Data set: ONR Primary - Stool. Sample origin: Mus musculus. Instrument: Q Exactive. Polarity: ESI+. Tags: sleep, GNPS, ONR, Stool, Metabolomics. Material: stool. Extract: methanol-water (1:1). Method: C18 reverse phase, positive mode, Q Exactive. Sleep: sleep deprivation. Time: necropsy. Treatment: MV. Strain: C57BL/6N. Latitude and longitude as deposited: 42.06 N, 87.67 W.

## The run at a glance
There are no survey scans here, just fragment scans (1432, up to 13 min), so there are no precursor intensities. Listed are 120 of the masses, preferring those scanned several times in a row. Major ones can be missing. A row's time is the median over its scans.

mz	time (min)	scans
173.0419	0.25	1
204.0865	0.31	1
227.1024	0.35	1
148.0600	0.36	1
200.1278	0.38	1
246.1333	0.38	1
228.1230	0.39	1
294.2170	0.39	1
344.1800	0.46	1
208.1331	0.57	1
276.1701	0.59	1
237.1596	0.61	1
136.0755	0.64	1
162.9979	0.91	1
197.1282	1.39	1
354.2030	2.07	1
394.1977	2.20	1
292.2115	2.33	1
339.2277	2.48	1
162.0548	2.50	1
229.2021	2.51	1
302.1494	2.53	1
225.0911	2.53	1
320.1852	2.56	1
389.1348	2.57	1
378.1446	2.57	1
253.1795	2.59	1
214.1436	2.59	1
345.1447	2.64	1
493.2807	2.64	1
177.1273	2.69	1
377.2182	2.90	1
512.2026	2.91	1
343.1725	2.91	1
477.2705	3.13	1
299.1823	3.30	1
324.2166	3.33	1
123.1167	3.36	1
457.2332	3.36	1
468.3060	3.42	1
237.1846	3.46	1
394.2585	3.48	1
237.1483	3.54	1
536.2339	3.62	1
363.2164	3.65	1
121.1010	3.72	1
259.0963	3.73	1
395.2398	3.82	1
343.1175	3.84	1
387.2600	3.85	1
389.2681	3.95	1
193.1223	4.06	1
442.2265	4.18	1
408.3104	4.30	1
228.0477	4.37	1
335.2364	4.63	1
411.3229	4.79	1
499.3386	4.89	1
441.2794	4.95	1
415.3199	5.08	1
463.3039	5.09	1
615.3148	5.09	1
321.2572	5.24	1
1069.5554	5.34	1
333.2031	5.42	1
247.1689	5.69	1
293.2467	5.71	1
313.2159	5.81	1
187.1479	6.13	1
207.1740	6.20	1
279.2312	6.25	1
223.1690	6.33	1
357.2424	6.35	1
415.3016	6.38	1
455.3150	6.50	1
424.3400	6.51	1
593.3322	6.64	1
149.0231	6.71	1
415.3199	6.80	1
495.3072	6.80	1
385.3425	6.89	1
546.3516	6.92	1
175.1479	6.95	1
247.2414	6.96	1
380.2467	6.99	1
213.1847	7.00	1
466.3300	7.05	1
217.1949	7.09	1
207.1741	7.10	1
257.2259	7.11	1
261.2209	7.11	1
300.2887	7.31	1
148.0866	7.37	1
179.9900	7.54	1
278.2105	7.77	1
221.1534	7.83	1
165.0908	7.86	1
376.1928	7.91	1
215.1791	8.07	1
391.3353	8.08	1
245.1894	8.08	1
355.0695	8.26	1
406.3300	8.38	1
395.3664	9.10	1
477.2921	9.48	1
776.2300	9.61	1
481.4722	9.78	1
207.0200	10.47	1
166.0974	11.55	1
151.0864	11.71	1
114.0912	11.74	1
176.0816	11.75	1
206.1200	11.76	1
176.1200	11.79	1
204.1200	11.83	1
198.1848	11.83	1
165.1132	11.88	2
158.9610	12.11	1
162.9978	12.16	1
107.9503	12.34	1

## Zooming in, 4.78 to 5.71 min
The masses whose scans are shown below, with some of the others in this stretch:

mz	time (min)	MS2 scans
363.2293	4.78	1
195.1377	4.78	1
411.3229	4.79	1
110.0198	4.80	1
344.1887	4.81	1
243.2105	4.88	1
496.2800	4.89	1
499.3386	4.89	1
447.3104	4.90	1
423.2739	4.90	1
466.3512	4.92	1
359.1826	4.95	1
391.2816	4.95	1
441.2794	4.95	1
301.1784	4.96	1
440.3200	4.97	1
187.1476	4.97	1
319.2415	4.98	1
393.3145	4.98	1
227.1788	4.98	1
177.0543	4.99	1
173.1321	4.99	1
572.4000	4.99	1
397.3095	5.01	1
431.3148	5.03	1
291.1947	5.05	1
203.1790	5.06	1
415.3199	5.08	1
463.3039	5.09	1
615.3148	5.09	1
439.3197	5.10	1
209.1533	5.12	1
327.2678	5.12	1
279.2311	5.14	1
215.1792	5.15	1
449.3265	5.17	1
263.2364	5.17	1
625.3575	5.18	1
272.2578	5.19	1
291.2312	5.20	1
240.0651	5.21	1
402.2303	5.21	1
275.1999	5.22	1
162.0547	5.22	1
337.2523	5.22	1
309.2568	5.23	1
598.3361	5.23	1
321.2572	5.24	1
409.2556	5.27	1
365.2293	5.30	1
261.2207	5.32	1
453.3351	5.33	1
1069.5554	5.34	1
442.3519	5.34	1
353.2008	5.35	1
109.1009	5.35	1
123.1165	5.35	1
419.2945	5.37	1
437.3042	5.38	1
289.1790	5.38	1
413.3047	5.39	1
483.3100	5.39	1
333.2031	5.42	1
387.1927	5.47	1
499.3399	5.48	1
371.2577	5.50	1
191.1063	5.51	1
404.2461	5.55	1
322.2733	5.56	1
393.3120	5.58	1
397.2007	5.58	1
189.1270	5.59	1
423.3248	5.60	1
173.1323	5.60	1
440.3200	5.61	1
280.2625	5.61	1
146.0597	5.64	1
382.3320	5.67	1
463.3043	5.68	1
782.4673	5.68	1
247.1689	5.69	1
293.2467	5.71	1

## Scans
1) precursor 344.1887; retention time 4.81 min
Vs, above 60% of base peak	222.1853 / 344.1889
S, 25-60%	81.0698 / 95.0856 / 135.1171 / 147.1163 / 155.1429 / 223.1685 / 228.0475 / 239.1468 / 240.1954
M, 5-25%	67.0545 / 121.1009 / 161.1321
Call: Ion formula C17H30NO4S+; adduct and structure open. Confidence 0.91.
Annotated peaks: 67.0545 = C5H7+ | 81.0698 = C6H9+ | 95.0856 = C7H11+ | 121.1009 = C9H13+ | 135.1171 = C10H15+ | 147.1163 = C11H15+ | 155.1429 = C10H19O+ | 161.1321 = C12H17+ | 222.1853 = C14H24NO+ | 223.1685 = C14H23O2+ | 239.1468 = C14H23OS+ | 240.1954 = C14H26NO2+ | 344.1889 = precursor

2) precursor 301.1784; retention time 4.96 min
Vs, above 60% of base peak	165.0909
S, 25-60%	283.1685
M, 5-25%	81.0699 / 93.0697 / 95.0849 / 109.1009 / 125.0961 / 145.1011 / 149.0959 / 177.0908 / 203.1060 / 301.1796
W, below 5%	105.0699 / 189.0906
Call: Ion formula C19H25O3+; adduct and structure open. Confidence 0.96.
Annotated peaks: 81.0699 = C6H9+ | 93.0697 = C7H9+ | 95.0849 = C7H11+ | 105.0699 = C8H9+ | 109.1009 = C8H13+ | 125.0961 = C8H13O+ | 145.1011 = C11H13+ | 149.0959 = C10H13O+ | 165.0909 = C10H13O2+ | 177.0908 = C11H13O2+ | 189.0906 = C12H13O2+ | 203.1060 = C13H15O2+ (C6H10O lost) | 283.1685 = C19H23O2+ (H2O lost) | 301.1796 = precursor

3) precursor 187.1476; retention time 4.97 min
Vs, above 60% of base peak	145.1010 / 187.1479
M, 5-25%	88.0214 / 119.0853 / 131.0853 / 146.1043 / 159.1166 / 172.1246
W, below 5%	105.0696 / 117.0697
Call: Ion formula C14H19+; adduct and structure open. May be an in-source fragment. Confidence 1.00.
Annotated peaks: 105.0696 = C8H9+ (C6H10 lost) | 117.0697 = C9H9+ (C5H10 lost) | 119.0853 = C9H11+ (C5H8 lost) | 131.0853 = C10H11+ (C4H8 lost) | 145.1010 = C11H13+ (C3H6 lost) | 159.1166 = C12H15+ (C2H4 lost) | 187.1479 = precursor

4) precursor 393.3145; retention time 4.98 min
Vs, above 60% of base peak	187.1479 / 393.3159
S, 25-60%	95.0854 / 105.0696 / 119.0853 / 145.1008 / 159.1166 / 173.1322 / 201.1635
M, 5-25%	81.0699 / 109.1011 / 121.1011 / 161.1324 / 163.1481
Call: Ion formula C28H41O+; adduct and structure open. Confidence 0.99.
Annotated peaks: 81.0699 = C6H9+ | 95.0854 = C7H11+ | 105.0696 = C8H9+ | 109.1011 = C8H13+ | 119.0853 = C9H11+ | 121.1011 = C9H13+ | 145.1008 = C11H13+ | 159.1166 = C12H15+ | 161.1324 = C12H17+ | 163.1481 = C12H19+ | 173.1322 = C13H17+ | 187.1479 = C14H19+ | 201.1635 = C15H21+ | 393.3159 = precursor

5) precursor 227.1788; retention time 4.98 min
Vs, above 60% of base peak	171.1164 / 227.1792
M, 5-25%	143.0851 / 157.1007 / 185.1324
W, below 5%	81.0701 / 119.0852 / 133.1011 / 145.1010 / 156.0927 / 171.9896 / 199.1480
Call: Ion formula C17H23+; adduct and structure open. Confidence 0.98.
Annotated peaks: 81.0701 = C6H9+ | 119.0852 = C9H11+ | 133.1011 = C10H13+ (C7H10 lost) | 143.0851 = C11H11+ (C6H12 lost) | 145.1010 = C11H13+ (C6H10 lost) | 157.1007 = C12H13+ (C5H10 lost) | 171.1164 = C13H15+ (C4H8 lost) | 185.1324 = C14H17+ (C3H6 lost) | 199.1480 = C15H19+ (C2H4 lost) | 227.1792 = precursor

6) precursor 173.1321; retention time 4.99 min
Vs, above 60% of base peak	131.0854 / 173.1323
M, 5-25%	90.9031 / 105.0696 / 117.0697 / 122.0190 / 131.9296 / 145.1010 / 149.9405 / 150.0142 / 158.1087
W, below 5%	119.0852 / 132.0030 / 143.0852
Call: Ion formula C13H17+; adduct and structure open. Confidence 1.00.
Possible structures (probability): 4,6,7-trimethyl-1,2,3,4-tetrahydronaphthalen-1-ol, Cc1cc2c(cc1C)C(O)CCC2C as [M+H-H2O]+ 0.10 | 2,2,4,7-tetramethyl-1,3-dihydroinden-1-ol, Cc1ccc(C)c2c1CC(C)(C)C2O as [M+H-H2O]+ 0.04 | 1,1,6-Trimethyl-1,2-dihydronaphthalene, Cc1ccc2c(c1)C=CCC2(C)C as [M+H]+ 0.03 | other 0.83
Annotated peaks: 105.0696 = C8H9+ (C5H8 lost) | 117.0697 = C9H9+ (C4H8 lost) | 119.0852 = C9H11+ (C4H6 lost) | 131.0854 = C10H11+ (C3H6 lost) | 143.0852 = C11H11+ (C2H6 lost) | 145.1010 = C11H13+ (C2H4 lost) | 158.1087 = C12H14+• | 173.1323 = precursor

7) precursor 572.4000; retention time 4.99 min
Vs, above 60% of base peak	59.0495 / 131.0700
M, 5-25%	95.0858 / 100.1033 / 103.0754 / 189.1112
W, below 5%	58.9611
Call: Ion C27H58NO11+, likely [M+NH4]+ of C27H54O11; structure open. Confidence 0.98.
Possible structures for C27H54O11 [M+NH4]+ (probability): CC(O)COC(C)COC(C)COC(C)COC(C)COC(C)COC(C)COC(C)COC(C)C(=O)O (in silico) 0.10 | CC(O)COC(C)COC(C)COC(C)C(=O)OC(C)COC(C)COC(C)COC(C)COC(C)CO 0.08 | CC(O)COC(C)COC(C)COC(C)COC(C)COC(C)COC(C)COC(C)COCCC(=O)O 0.07 | other 0.75
Annotated peaks: 59.0495 = C3H7O+ | 95.0858 = C7H11+ | 103.0754 = C5H11O2+ | 131.0700 = C6H11O3+ | 189.1112 = C9H17O4+

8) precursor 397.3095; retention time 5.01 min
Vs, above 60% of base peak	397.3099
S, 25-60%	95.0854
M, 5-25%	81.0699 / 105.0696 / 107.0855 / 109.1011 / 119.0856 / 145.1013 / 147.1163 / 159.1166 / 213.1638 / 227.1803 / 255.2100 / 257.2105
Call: Ion formula C27H41O2+; adduct and structure open. Confidence 1.00. Likely class: Steroids and steroid derivatives.
Possible structures (probability): 3beta,7alpha-Dihydroxy-5-cholestenoate, CC(CCCC(C)C1CCC2C3C(O)C=C4CC(O)CCC4(C)C3CCC12C)C(=O)O as [M+H-2H2O]+ 0.22 | CC(CCCC(C)C1CCC2C3C=CC4=CC(O)CCC4(C)C3CCC12C)C(=O)O as [M+H-H2O]+ 0.04 | 3beta,4beta-dihydroxycholest-5-en-26-oate, CC(CCCC(C)C1CCC2C3CC=C4C(O)C(O)CCC4(C)C3CCC12C)C(=O)O as [M+H-2H2O]+ 0.04 | other 0.70
Annotated peaks: 81.0699 = C6H9+ | 95.0854 = C7H11+ | 105.0696 = C8H9+ | 107.0855 = C8H11+ | 109.1011 = C8H13+ | 119.0856 = C9H11+ | 145.1013 = C11H13+ | 147.1163 = C11H15+ | 159.1166 = C12H15+ | 213.1638 = C16H21+ | 227.1803 = C17H23+ | 255.2100 = C19H27+ | 397.3099 = precursor

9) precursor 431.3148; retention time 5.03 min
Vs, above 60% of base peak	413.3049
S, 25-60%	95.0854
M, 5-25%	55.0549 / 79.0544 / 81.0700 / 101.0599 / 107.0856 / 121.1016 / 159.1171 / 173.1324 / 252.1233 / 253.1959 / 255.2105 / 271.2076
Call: Ion formula C27H43O4+; adduct and structure open. Confidence 0.99. Likely class: Steroids and steroid derivatives.
Possible structures for C27H42O4 [M+H]+ (probability): CC(CCC1OC2CC3C4CCC5CC(=O)CCC5(C)C4CCC3(C)C2C1C)C(=O)O 0.14 | CC1=C(CCC(C)CO)OC2CC3C4CCC5CC(O)CCC5(C)C4CC(=O)C3(C)C12 0.08 | CC1COC(C(C)C2CCC3C4CCC5C(=O)C(O)CCC5(C)C4CCC23C)C(=O)C1 0.06 | other 0.72
Annotated peaks: 55.0549 = C4H7+ | 79.0544 = C6H7+ | 81.0700 = C6H9+ | 95.0854 = C7H11+ | 101.0599 = C5H9O2+ | 107.0856 = C8H11+ | 121.1016 = C9H13+ | 159.1171 = C12H15+ | 173.1324 = C13H17+ | 253.1959 = C19H25+ | 255.2105 = C19H27+ | 413.3049 = C27H41O3+ (H2O lost)

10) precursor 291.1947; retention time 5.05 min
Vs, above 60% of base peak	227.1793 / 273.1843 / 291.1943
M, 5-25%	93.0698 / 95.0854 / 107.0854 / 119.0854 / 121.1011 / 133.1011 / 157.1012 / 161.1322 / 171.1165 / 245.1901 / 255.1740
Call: Ion C18H27O3+, likely [M+H]+ of C18H26O3; structure open. Confidence 0.96.
Annotated peaks: 93.0698 = C7H9+ | 95.0854 = C7H11+ | 107.0854 = C8H11+ | 119.0854 = C9H11+ | 121.1011 = C9H13+ | 133.1011 = C10H13+ | 157.1012 = C12H13+ | 161.1322 = C12H17+ | 171.1165 = C13H15+ | 227.1793 = C17H23+ (CH2O2 + H2O lost) | 245.1901 = C17H25O+ (CH2O2 lost) | 255.1740 = C18H23O+ (2 H2O lost) | 273.1843 = C18H25O2+ (H2O lost) | 291.1943 = precursor

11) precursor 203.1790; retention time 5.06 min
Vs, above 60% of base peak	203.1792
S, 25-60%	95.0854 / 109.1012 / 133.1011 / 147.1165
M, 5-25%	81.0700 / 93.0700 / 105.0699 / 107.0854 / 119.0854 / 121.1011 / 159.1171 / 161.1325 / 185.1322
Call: Ion formula C15H23+; adduct and structure open. Confidence 1.00.
Annotated peaks: 81.0700 = C6H9+ | 93.0700 = C7H9+ | 95.0854 = C7H11+ | 105.0699 = C8H9+ (C7H14 lost) | 107.0854 = C8H11+ (C7H12 lost) | 109.1012 = C8H13+ (C7H10 lost) | 119.0854 = C9H11+ (C6H12 lost) | 121.1011 = C9H13+ (C6H10 lost) | 133.1011 = C10H13+ (C5H10 lost) | 147.1165 = C11H15+ (C4H8 lost) | 159.1171 = C12H15+ (C3H8 lost) | 161.1325 = C12H17+ (C3H6 lost) | 203.1792 = precursor

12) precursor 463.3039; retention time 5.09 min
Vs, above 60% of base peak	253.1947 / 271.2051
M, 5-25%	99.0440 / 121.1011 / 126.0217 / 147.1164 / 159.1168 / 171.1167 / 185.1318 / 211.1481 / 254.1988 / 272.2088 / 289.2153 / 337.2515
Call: Ion C27H43O6+, likely [M+H]+ of C27H42O6; structure open. Confidence 0.99.
Annotated peaks: 99.0440 = C5H7O2+ | 121.1011 = C9H13+ | 147.1164 = C11H15+ | 159.1168 = C12H15+ | 171.1167 = C13H15+ | 185.1318 = C14H17+ | 211.1481 = C16H19+ | 253.1947 = C19H25+ | 271.2051 = C19H27O+ | 289.2153 = C19H29O2+ | 337.2515 = C24H33O+

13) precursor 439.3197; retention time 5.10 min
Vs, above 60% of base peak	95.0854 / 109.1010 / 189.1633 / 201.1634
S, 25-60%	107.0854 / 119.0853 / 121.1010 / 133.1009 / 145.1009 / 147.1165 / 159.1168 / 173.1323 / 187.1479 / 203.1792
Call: Ion formula C29H43O3+; adduct and structure open. Confidence 0.99.
Annotated peaks: 95.0854 = C7H11+ | 107.0854 = C8H11+ | 109.1010 = C8H13+ | 119.0853 = C9H11+ | 121.1010 = C9H13+ | 133.1009 = C10H13+ | 145.1009 = C11H13+ | 147.1165 = C11H15+ | 159.1168 = C12H15+ | 173.1323 = C13H17+ | 187.1479 = C14H19+ | 189.1633 = C14H21+ | 201.1634 = C15H21+ | 203.1792 = C15H23+

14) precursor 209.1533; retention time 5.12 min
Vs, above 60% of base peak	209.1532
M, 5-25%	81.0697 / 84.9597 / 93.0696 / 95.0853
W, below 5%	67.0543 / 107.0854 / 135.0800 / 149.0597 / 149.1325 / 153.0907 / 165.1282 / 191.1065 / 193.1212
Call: Ion formula C13H21O2+; adduct and structure open. Confidence 0.99.
Annotated peaks: 67.0543 = C5H7+ | 81.0697 = C6H9+ | 93.0696 = C7H9+ | 95.0853 = C7H11+ | 107.0854 = C8H11+ | 135.0800 = C9H11O+ (C4H10O lost) | 149.1325 = C11H17+ (C2H4O2 lost) | 153.0907 = C9H13O2+ (C4H8 lost) | 165.1282 = C11H17O+ (C2H4O lost) | 193.1212 = C12H17O2+ (CH4 lost) | 209.1532 = precursor

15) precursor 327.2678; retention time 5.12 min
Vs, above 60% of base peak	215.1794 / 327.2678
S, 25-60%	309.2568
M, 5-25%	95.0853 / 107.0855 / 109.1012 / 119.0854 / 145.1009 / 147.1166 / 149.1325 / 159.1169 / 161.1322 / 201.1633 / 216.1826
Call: Ion formula C23H35O+; adduct and structure open. Confidence 1.00. Likely class: Steroids and steroid derivatives.
Annotated peaks: 95.0853 = C7H11+ | 107.0855 = C8H11+ | 109.1012 = C8H13+ | 119.0854 = C9H11+ | 145.1009 = C11H13+ | 147.1166 = C11H15+ | 149.1325 = C11H17+ | 159.1169 = C12H15+ | 161.1322 = C12H17+ | 201.1633 = C15H21+ | 215.1794 = C16H23+ | 309.2568 = C23H33+ (H2O lost) | 327.2678 = precursor

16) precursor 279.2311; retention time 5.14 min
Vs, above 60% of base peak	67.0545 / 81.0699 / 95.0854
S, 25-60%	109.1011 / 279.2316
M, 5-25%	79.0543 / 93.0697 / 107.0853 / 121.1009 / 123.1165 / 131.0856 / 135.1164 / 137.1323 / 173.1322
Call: Ion formula C18H31O2+; adduct and structure open. Confidence 1.00. Likely class: Fatty Acyls.
Annotated peaks: 67.0545 = C5H7+ | 79.0543 = C6H7+ | 81.0699 = C6H9+ | 93.0697 = C7H9+ | 95.0854 = C7H11+ | 107.0853 = C8H11+ | 109.1011 = C8H13+ | 121.1009 = C9H13+ | 123.1165 = C9H15+ | 131.0856 = C10H11+ | 135.1164 = C10H15+ | 137.1323 = C10H17+ | 279.2316 = precursor

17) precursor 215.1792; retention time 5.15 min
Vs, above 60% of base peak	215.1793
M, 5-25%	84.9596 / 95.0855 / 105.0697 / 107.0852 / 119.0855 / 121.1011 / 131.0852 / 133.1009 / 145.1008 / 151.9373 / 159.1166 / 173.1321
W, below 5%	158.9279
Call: Ion formula C16H23+; adduct and structure open. Confidence 1.00.
Annotated peaks: 95.0855 = C7H11+ | 105.0697 = C8H9+ | 107.0852 = C8H11+ | 119.0855 = C9H11+ (C7H12 lost) | 121.1011 = C9H13+ (C7H10 lost) | 131.0852 = C10H11+ (C6H12 lost) | 133.1009 = C10H13+ (C6H10 lost) | 145.1008 = C11H13+ (C5H10 lost) | 159.1166 = C12H15+ (C4H8 lost) | 173.1321 = C13H17+ (C3H6 lost) | 215.1793 = precursor

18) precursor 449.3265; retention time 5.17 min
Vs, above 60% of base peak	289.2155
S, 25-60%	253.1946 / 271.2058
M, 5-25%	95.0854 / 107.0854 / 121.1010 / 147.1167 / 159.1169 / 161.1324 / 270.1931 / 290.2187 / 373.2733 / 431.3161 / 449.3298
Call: Ion C27H45O5+, likely [M+H]+ of C27H44O5; structure open. Confidence 0.99. Likely class: Steroids and steroid derivatives.
Annotated peaks: 95.0854 = C7H11+ | 107.0854 = C8H11+ | 121.1010 = C9H13+ | 147.1167 = C11H15+ | 159.1169 = C12H15+ | 161.1324 = C12H17+ | 271.2058 = C19H27O+ | 289.2155 = C19H29O2+ | 373.2733 = C24H37O3+ (C3H8O2 lost) | 431.3161 = C27H43O4+ (H2O lost) | 449.3298 = precursor

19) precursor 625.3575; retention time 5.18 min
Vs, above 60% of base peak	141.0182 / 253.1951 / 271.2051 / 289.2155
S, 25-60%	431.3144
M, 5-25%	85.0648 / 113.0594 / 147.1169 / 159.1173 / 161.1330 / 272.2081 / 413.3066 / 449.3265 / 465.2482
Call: Ion C33H53O11+, likely [M+H]+ of C33H52O11; structure open. Confidence 0.99. Likely class: Steroids and steroid derivatives.
Annotated peaks: 85.0648 = C5H9O+ | 113.0594 = C6H9O2+ | 141.0182 = C6H5O4+ | 147.1169 = C11H15+ | 159.1173 = C12H15+ | 161.1330 = C12H17+ | 253.1951 = C19H25+ | 271.2051 = C19H27O+ | 289.2155 = C19H29O2+ | 413.3066 = C27H41O3+ | 431.3144 = C27H43O4+ | 449.3265 = C27H45O5+ | 465.2482 = C25H37O8+

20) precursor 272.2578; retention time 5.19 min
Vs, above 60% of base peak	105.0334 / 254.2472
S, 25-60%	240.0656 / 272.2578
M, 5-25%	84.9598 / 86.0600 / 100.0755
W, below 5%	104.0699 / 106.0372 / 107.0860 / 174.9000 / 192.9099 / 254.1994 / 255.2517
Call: Ion C16H34NO2+, likely [M+H]+ of C16H33NO2; structure open. Confidence 0.85.
Annotated peaks: 86.0600 = C4H8NO+ | 100.0755 = C5H10NO+ | 104.0699 = C4H10NO2+ | 107.0860 = C8H11+ | 254.2472 = C16H32NO+ (H2O lost) | 272.2578 = precursor

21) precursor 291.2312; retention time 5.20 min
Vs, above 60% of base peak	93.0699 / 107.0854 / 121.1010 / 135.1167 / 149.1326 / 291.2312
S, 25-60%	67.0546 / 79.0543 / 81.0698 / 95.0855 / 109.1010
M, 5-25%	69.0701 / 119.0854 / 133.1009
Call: Ion formula C19H31O2+; adduct and structure open. Confidence 1.00. Likely class: Fatty Acyls.
Annotated peaks: 67.0546 = C5H7+ | 69.0701 = C5H9+ | 79.0543 = C6H7+ | 81.0698 = C6H9+ | 93.0699 = C7H9+ | 95.0855 = C7H11+ | 107.0854 = C8H11+ | 109.1010 = C8H13+ | 119.0854 = C9H11+ | 121.1010 = C9H13+ | 133.1009 = C10H13+ | 135.1167 = C10H15+ | 149.1326 = C11H17+ | 291.2312 = precursor

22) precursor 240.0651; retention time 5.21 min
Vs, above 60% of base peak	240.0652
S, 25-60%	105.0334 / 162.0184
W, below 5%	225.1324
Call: Ion formula C14H10NO3+; adduct and structure open. Confidence 1.00.
Annotated peaks: 105.0334 = C7H5O+ | 240.0652 = precursor

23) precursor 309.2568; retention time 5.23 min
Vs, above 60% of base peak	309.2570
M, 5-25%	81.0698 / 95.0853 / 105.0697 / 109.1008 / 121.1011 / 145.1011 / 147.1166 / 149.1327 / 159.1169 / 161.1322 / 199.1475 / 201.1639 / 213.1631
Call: Ion formula C23H33+; adduct and structure open. This ion alone may not settle the call. Confidence 0.94.
Annotated peaks: 81.0698 = C6H9+ | 95.0853 = C7H11+ | 105.0697 = C8H9+ | 109.1008 = C8H13+ | 121.1011 = C9H13+ | 145.1011 = C11H13+ | 147.1166 = C11H15+ | 149.1327 = C11H17+ | 159.1169 = C12H15+ | 161.1322 = C12H17+ | 199.1475 = C15H19+ | 201.1639 = C15H21+ | 213.1631 = C16H21+ (C7H12 lost) | 309.2570 = precursor

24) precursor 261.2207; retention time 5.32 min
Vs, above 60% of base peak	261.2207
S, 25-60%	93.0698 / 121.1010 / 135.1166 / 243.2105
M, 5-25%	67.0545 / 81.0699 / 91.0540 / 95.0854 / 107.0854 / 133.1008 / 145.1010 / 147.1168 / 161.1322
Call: Ion formula C18H29O+; adduct and structure open. Confidence 1.00.
Annotated peaks: 67.0545 = C5H7+ | 81.0699 = C6H9+ | 91.0540 = C7H7+ | 93.0698 = C7H9+ | 95.0854 = C7H11+ | 107.0854 = C8H11+ | 121.1010 = C9H13+ | 133.1008 = C10H13+ | 135.1166 = C10H15+ | 145.1010 = C11H13+ | 147.1168 = C11H15+ | 161.1322 = C12H17+ | 243.2105 = C18H27+ (H2O lost) | 261.2207 = precursor

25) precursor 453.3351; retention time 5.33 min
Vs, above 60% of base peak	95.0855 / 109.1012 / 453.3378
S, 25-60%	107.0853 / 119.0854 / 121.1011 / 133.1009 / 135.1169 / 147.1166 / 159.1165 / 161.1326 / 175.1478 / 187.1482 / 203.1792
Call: Ion formula C30H45O3+; adduct and structure open. Confidence 1.00. Likely class: Prenol lipids.
Annotated peaks: 95.0855 = C7H11+ | 107.0853 = C8H11+ | 109.1012 = C8H13+ | 119.0854 = C9H11+ | 121.1011 = C9H13+ | 133.1009 = C10H13+ | 135.1169 = C10H15+ | 147.1166 = C11H15+ | 159.1165 = C12H15+ | 161.1326 = C12H17+ | 175.1478 = C13H19+ | 187.1482 = C14H19+ | 203.1792 = C15H23+ | 453.3378 = precursor

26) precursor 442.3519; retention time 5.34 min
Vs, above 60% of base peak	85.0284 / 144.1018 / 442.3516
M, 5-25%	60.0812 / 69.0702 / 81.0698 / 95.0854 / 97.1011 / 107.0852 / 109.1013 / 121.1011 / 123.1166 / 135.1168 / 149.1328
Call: [M+H]+ of CAR 18:1;O, C25H47NO5 (rule-based lipid annotation). The places of the oxygens and of any double bond are not determined.
Annotated peaks: 60.0812 = C3H10N+ | 69.0702 = C5H9+ | 81.0698 = C6H9+ | 85.0284 = C4H5O2+ | 95.0854 = C7H11+ | 97.1011 = C7H13+ | 107.0852 = C8H11+ | 109.1013 = C8H13+ | 121.1011 = C9H13+ | 123.1166 = C9H15+ | 135.1168 = C10H15+ | 144.1018 = C7H14NO2+ | 149.1328 = C11H17+ | 442.3516 = precursor

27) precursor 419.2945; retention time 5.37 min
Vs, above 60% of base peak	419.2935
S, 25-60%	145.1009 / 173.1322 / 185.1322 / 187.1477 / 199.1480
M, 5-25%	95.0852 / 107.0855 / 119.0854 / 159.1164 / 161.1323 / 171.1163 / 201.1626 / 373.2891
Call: Ion formula C29H39O2+; adduct and structure open. Confidence 0.91.
Annotated peaks: 95.0852 = C7H11+ | 107.0855 = C8H11+ | 119.0854 = C9H11+ | 145.1009 = C11H13+ | 159.1164 = C12H15+ | 161.1323 = C12H17+ | 171.1163 = C13H15+ | 173.1322 = C13H17+ | 185.1322 = C14H17+ | 187.1477 = C14H19+ | 199.1480 = C15H19+ | 373.2891 = C28H37+ (CH2O2 lost) | 419.2935 = precursor

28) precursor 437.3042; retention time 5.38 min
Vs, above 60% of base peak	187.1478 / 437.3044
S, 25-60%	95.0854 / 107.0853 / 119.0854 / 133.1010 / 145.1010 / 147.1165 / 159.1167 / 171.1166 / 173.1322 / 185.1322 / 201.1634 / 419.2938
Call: Ion formula C29H41O3+; adduct and structure open. Confidence 1.00.
Annotated peaks: 95.0854 = C7H11+ | 107.0853 = C8H11+ | 119.0854 = C9H11+ | 133.1010 = C10H13+ | 145.1010 = C11H13+ | 147.1165 = C11H15+ | 159.1167 = C12H15+ | 171.1166 = C13H15+ | 173.1322 = C13H17+ | 185.1322 = C14H17+ | 187.1478 = C14H19+ | 201.1634 = C15H21+ | 419.2938 = C29H39O2+ (H2O lost) | 437.3044 = precursor

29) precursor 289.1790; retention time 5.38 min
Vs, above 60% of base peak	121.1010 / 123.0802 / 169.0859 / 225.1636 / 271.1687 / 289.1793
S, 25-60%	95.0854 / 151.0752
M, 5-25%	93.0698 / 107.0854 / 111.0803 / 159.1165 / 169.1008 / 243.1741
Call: Ion formula C18H25O3+; adduct and structure open. Confidence 0.99.
Annotated peaks: 93.0698 = C7H9+ | 95.0854 = C7H11+ | 107.0854 = C8H11+ | 111.0803 = C7H11O+ | 121.1010 = C9H13+ | 123.0802 = C8H11O+ | 151.0752 = C9H11O2+ | 159.1165 = C12H15+ | 169.0859 = C9H13O3+ | 169.1008 = C13H13+ | 225.1636 = C17H21+ (CH2O2 + H2O lost) | 243.1741 = C17H23O+ (CH2O2 lost) | 271.1687 = C18H23O2+ (H2O lost) | 289.1793 = precursor

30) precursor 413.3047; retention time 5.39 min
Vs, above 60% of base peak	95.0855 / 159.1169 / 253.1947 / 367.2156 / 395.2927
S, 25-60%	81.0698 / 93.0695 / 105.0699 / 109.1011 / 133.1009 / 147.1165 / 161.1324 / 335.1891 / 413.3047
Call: Ion formula C27H41O3+; adduct and structure open. Confidence 1.00. Likely class: Steroids and steroid derivatives.
Annotated peaks: 81.0698 = C6H9+ | 93.0695 = C7H9+ | 95.0855 = C7H11+ | 105.0699 = C8H9+ | 109.1011 = C8H13+ | 133.1009 = C10H13+ | 147.1165 = C11H15+ | 159.1169 = C12H15+ | 161.1324 = C12H17+ | 253.1947 = C19H25+ | 395.2927 = C27H39O2+ (H2O lost) | 413.3047 = precursor

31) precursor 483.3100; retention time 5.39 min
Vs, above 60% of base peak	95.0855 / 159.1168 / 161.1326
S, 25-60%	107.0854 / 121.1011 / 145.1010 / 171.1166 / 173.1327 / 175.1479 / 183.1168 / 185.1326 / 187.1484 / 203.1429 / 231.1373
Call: Ion formula C30H43O5+; adduct and structure open. Confidence 0.99.
Annotated peaks: 95.0855 = C7H11+ | 107.0854 = C8H11+ | 121.1011 = C9H13+ | 145.1010 = C11H13+ | 159.1168 = C12H15+ | 161.1326 = C12H17+ | 171.1166 = C13H15+ | 173.1327 = C13H17+ | 175.1479 = C13H19+ | 183.1168 = C14H15+ | 185.1326 = C14H17+ | 187.1484 = C14H19+ | 203.1429 = C14H19O+ | 231.1373 = C15H19O2+

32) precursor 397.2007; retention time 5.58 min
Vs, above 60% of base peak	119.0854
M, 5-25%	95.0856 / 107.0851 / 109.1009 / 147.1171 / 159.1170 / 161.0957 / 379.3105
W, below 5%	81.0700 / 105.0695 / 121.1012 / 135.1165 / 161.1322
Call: Ion formula C24H29O5+; adduct and structure open. Confidence 0.94.
Annotated peaks: 81.0700 = C6H9+ | 95.0856 = C7H11+ | 105.0695 = C8H9+ | 107.0851 = C8H11+ | 109.1009 = C8H13+ | 119.0854 = C9H11+ | 121.1012 = C9H13+ | 135.1165 = C10H15+ | 147.1171 = C11H15+ | 159.1170 = C12H15+ | 161.0957 = C11H13O+ | 161.1322 = C12H17+

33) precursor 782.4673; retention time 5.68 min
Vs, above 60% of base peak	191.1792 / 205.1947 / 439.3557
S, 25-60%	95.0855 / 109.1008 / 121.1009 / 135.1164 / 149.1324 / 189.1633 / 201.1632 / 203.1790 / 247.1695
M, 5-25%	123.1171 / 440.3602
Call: Ion C41H68NO13+, likely [M+NH4]+ of C41H64O13; structure open. Confidence 0.98. Likely class: Prenol lipids.
Possible structures for C41H64O13 [M+NH4]+ (probability): Narcissiflorine, CC1(C)CCC2(C(=O)O)CCC3(C)C(=CCC4C5(C)CCC(OC6OC(C(=O)O)C(OC7OC(CO)C(O)C7O)C(O)C6O)C(C)(C)C5CCC43C)C2C1 0.16 | Momordin Ic, CC1(C)CCC2(C(=O)O)CCC3(C)C(=CCC4C5(C)CCC(OC6OC(C(=O)O)C(O)C(OC7OCC(O)C(O)C7O)C6O)C(C)(C)C5CCC43C)C2C1 0.11 | other 0.73
Annotated peaks: 95.0855 = C7H11+ | 109.1008 = C8H13+ | 121.1009 = C9H13+ | 123.1171 = C9H15+ | 135.1164 = C10H15+ | 149.1324 = C11H17+ | 189.1633 = C14H21+ | 191.1792 = C14H23+ | 201.1632 = C15H21+ | 203.1790 = C15H23+ | 205.1947 = C15H25+ | 247.1695 = C16H23O2+ | 439.3557 = C30H47O2+

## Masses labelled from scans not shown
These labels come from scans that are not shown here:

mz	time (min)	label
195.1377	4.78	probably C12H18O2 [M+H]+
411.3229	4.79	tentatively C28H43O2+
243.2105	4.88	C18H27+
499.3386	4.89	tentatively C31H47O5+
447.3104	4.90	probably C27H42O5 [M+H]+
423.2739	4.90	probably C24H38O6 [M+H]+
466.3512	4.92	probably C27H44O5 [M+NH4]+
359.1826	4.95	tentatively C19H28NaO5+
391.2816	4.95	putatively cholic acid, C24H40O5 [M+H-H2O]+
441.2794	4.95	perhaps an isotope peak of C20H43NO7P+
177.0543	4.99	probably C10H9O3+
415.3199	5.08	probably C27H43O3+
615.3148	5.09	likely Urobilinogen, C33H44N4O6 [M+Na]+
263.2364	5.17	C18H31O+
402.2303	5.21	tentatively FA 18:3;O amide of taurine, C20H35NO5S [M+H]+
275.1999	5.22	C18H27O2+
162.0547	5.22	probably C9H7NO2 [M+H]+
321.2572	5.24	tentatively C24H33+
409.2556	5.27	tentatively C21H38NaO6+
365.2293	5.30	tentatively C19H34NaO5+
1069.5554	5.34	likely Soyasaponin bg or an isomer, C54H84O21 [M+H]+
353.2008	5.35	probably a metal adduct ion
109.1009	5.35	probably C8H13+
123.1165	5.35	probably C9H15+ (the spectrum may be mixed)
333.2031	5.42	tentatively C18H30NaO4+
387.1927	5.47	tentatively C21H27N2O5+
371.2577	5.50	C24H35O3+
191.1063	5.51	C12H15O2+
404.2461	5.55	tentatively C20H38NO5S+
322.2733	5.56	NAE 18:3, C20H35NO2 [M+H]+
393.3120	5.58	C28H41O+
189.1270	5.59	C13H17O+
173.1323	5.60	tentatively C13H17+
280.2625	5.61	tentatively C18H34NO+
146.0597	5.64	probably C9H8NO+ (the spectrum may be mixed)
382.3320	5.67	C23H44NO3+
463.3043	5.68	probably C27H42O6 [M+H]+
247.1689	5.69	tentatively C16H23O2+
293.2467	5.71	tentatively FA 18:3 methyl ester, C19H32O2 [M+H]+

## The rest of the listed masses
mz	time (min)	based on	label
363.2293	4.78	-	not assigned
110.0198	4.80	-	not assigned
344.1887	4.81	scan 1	C17H30NO4S+
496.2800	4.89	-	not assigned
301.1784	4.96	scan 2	C19H25O3+
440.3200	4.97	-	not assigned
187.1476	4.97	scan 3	C14H19+
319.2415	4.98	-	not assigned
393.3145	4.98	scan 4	C28H41O+
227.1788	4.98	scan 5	C17H23+
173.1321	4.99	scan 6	C13H17+
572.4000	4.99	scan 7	probably C27H54O11 [M+NH4]+
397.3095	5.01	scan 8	C27H41O2+
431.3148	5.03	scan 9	C27H43O4+
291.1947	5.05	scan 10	probably C18H26O3 [M+H]+
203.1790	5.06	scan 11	C15H23+
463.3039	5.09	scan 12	probably C27H42O6 [M+H]+
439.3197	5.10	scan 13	C29H43O3+
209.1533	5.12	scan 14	C13H21O2+
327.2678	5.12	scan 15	C23H35O+
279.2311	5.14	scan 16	C18H31O2+
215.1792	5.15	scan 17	C16H23+
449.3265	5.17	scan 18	probably C27H44O5 [M+H]+
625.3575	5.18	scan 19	probably C33H52O11 [M+H]+
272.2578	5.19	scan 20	probably C16H33NO2 [M+H]+
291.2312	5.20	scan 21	C19H31O2+
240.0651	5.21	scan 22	C14H10NO3+
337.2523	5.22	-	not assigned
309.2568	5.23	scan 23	probably C23H33+
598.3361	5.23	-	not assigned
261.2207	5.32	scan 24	C18H29O+
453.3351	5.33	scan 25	C30H45O3+
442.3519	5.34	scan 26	CAR 18:1;O, C25H47NO5 [M+H]+
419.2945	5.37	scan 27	C29H39O2+
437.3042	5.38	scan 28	C29H41O3+
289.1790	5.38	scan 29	C18H25O3+
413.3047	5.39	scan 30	C27H41O3+
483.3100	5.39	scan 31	C30H43O5+
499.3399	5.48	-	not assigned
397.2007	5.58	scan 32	C24H29O5+
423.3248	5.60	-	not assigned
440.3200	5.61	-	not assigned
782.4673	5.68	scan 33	probably C41H64O13 [M+NH4]+